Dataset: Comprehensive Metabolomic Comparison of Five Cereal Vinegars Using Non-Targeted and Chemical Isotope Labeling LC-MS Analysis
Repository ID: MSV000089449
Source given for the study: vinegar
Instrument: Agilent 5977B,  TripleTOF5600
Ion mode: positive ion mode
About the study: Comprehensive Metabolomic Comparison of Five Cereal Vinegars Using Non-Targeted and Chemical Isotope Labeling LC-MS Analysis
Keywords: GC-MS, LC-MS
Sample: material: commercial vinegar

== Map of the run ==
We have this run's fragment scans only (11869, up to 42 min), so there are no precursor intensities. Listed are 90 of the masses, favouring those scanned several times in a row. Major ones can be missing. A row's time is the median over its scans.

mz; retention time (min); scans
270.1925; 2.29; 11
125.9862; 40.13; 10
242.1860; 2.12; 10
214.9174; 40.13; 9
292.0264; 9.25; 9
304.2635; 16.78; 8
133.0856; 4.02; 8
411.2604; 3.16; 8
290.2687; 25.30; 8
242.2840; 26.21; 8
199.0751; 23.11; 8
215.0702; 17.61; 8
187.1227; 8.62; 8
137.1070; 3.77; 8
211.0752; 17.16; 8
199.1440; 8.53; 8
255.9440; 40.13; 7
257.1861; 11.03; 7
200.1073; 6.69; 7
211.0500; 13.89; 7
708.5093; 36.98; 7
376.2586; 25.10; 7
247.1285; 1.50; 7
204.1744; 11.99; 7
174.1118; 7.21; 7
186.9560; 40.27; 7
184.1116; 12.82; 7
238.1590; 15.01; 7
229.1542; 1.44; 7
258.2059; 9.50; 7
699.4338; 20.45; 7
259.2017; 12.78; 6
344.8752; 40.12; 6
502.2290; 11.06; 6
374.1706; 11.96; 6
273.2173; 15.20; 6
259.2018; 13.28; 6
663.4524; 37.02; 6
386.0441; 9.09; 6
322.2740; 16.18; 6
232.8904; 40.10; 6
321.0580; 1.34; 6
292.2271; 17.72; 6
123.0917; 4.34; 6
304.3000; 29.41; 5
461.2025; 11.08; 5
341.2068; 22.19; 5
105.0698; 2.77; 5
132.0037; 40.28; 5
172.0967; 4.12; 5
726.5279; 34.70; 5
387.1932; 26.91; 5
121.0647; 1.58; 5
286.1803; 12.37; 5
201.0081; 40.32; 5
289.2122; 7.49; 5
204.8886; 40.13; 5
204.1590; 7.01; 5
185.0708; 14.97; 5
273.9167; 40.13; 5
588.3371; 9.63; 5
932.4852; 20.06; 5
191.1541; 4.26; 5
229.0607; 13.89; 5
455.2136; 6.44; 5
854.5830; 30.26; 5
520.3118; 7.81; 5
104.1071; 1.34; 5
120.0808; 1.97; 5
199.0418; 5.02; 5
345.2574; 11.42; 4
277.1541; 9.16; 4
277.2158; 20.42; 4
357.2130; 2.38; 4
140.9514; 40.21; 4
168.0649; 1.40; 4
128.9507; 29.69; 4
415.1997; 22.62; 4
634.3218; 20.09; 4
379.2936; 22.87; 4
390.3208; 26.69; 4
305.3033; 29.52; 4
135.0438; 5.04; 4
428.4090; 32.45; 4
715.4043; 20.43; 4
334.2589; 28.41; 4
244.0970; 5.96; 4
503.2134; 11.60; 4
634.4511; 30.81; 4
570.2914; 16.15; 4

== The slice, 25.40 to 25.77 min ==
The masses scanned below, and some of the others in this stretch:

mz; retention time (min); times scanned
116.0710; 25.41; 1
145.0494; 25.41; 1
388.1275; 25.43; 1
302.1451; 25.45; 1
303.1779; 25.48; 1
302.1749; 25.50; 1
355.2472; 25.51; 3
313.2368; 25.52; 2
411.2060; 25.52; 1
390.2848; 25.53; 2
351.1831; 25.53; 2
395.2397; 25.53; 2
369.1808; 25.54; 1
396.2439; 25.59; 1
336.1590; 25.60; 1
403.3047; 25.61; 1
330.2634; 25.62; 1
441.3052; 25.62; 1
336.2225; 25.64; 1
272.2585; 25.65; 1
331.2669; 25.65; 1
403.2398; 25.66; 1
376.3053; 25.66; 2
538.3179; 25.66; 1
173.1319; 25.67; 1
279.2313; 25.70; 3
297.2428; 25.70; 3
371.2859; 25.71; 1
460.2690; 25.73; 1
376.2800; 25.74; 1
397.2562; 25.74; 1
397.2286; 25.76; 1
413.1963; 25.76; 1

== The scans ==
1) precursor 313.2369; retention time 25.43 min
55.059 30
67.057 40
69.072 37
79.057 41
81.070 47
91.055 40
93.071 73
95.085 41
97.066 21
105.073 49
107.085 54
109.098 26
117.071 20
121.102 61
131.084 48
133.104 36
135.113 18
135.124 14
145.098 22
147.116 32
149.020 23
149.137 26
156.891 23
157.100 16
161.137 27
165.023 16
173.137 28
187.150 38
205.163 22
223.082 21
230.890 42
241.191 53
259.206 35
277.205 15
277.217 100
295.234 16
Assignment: Ion formula probably C18H33O4+. Another ion of the same compound would help confirm this. Much of the strong signal is not assigned to this ion.

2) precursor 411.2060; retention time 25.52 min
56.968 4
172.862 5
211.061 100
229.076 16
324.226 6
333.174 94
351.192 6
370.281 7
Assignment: Formula candidates: C18H37O6P2+, score 0.21. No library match.

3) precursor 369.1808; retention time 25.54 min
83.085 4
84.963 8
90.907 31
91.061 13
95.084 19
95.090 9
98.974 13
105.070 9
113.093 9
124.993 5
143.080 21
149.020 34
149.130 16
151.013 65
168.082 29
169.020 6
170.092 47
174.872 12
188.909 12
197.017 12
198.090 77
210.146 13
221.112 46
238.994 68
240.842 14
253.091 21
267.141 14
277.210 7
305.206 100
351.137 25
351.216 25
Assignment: C21H25N2O4+; most likely C21H24N2O4 as [M+H]+. No structure assigned. Much of the strong signal is not assigned to this ion.

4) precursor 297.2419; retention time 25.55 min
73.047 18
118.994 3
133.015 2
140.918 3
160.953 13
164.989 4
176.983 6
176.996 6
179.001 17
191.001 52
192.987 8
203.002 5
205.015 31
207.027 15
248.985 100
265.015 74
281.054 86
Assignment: Likely siloxane background ion.

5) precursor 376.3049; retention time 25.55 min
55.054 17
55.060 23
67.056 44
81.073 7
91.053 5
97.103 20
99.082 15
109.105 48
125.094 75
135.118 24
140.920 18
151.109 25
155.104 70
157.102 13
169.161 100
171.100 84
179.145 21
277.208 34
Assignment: Ion formula probably C20H42NO5+. Much of the strong signal is not assigned to this ion.

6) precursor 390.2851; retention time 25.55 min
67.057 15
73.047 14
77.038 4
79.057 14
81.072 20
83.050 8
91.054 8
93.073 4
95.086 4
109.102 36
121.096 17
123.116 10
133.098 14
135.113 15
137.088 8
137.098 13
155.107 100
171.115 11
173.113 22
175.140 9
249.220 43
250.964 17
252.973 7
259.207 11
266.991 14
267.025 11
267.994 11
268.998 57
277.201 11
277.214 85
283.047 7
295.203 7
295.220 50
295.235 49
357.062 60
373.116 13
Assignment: The ion is C20H40NO6+. Much of the strong signal is not assigned to this ion.

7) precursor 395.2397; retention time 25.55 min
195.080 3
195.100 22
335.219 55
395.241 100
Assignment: Ion formula probably C20H36NaO6+.
Peaks: 395.241: C20H36NaO6+ precursor | 335.219: C18H32NaO4+ (C2H4O2 lost)

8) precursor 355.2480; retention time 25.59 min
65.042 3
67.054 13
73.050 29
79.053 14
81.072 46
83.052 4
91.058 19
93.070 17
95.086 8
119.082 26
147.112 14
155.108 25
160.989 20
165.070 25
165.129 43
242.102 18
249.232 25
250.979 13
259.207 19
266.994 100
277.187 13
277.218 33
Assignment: By mass alone: 165.129 C11H17O+, 155.108 C9H15O2+, 147.112 C6H15N2O2+, 95.086 C7H11+, 93.070 C7H9+, 67.054 C5H7+. No confident formula. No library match.

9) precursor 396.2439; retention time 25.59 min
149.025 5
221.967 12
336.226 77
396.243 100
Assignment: Ion formula probably C20H36NaO6+. The selected precursor is its M+1 isotope peak.

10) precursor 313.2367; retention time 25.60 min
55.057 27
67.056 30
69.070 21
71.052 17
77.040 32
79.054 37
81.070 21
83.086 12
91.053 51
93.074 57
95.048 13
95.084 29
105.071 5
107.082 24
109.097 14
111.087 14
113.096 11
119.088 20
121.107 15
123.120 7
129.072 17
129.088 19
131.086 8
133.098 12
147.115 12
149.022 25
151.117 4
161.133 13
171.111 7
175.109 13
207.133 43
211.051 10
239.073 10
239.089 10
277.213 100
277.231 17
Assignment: The ion is C18H33O4+. Much of the strong signal is not assigned to this ion.

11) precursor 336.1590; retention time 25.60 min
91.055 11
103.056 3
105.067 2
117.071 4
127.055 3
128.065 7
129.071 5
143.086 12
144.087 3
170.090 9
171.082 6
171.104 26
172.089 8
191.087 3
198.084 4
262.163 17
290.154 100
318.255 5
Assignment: C21H22NO3+; most likely C21H21NO3 as [M+H]+. No structure assigned.
Peaks: 290.154: C20H20NO+ (CH2O2 lost) | 171.082: C12H11O+ | 143.086: C11H11+ | 129.071: C10H9+ | 91.055: C7H7+

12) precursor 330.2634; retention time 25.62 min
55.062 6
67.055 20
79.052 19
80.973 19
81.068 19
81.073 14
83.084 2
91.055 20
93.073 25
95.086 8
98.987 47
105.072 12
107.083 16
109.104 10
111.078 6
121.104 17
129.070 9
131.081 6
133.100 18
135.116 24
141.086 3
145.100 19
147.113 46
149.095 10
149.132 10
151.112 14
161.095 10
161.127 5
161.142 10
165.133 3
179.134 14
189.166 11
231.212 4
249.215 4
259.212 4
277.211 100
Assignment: The ion is C18H36NO4+. Much of the strong signal is not assigned to this ion.

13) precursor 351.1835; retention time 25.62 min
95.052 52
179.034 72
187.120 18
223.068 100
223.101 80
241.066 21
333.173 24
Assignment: Neutral losses: H2O to 333.173. Formula candidates: C17H27N4O2S+, score 0.15. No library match.

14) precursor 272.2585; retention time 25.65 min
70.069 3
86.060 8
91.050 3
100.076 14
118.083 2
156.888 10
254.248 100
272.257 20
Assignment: C16H34NO2+; most likely C16H33NO2 as [M+H]+. No structure assigned.
Chance of each structure for C16H33NO2 [M+H]+: 11% CCCCCCCCCCCCN1CCOC(O)C1 (in silico) | 89% none of these
Peaks: 272.257: C16H34NO2+ precursor | 254.248: C16H32NO+ (H2O lost) | 100.076: C5H10NO+ | 86.060: C4H8NO+

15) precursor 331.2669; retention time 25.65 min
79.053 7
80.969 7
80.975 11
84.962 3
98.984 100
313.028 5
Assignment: Ion formula probably C18H36NO4+. The selected precursor is its M+1 isotope peak.

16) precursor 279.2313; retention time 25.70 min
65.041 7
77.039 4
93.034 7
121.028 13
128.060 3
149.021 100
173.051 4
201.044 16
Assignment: Ion formula probably C18H31O2+. The call may need more than this one scan. Much of the strong signal is not assigned to this ion.

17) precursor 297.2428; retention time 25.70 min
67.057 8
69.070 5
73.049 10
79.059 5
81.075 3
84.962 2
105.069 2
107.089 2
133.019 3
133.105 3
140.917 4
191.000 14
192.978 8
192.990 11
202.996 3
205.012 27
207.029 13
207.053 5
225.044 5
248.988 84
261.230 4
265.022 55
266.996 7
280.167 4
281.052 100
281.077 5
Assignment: Likely siloxane background ion.

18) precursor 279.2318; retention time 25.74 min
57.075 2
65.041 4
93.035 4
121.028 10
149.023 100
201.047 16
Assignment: Ion formula probably C18H31O2+. The call may need more than this one scan. Much of the strong signal is not assigned to this ion.

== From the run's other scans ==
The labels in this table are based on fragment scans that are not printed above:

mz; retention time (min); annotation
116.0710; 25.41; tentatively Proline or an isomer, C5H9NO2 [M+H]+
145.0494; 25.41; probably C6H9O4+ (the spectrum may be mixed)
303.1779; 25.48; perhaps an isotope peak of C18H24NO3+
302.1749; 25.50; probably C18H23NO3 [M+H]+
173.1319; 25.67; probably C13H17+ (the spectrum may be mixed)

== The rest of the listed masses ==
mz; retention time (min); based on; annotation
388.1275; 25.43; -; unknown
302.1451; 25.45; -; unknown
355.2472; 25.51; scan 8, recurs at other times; unknown (perhaps background, or a peak's tail)
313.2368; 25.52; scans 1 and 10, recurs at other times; tentatively C18H33O4+ (the spectrum may be mixed) (perhaps background, or a peak's tail)
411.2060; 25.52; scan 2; unknown
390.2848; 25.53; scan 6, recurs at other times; probably C20H40NO6+ (the spectrum may be mixed) (perhaps background, or a peak's tail)
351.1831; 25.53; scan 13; unknown
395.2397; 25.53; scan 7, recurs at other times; tentatively C20H36NaO6+ (perhaps background, or a peak's tail)
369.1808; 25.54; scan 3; probably C21H24N2O4 [M+H]+ (the spectrum may be mixed)
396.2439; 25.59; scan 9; perhaps an isotope peak of C20H36NaO6+
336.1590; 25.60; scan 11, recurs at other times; probably C21H21NO3 [M+H]+ (perhaps background, or a peak's tail)
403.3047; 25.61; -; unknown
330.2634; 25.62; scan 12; probably C18H36NO4+ (the spectrum may be mixed)
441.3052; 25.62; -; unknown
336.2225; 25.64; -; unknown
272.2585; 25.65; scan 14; probably C16H33NO2 [M+H]+
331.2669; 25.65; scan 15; perhaps an isotope peak of C18H36NO4+
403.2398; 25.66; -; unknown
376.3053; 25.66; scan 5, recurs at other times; tentatively C20H42NO5+ (the spectrum may be mixed) (perhaps background, or a peak's tail)
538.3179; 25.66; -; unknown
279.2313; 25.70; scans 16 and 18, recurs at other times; tentatively C18H31O2+ (the spectrum may be mixed) (perhaps background, or a peak's tail)
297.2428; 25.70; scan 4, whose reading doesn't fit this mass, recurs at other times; unknown (perhaps background, or a peak's tail)
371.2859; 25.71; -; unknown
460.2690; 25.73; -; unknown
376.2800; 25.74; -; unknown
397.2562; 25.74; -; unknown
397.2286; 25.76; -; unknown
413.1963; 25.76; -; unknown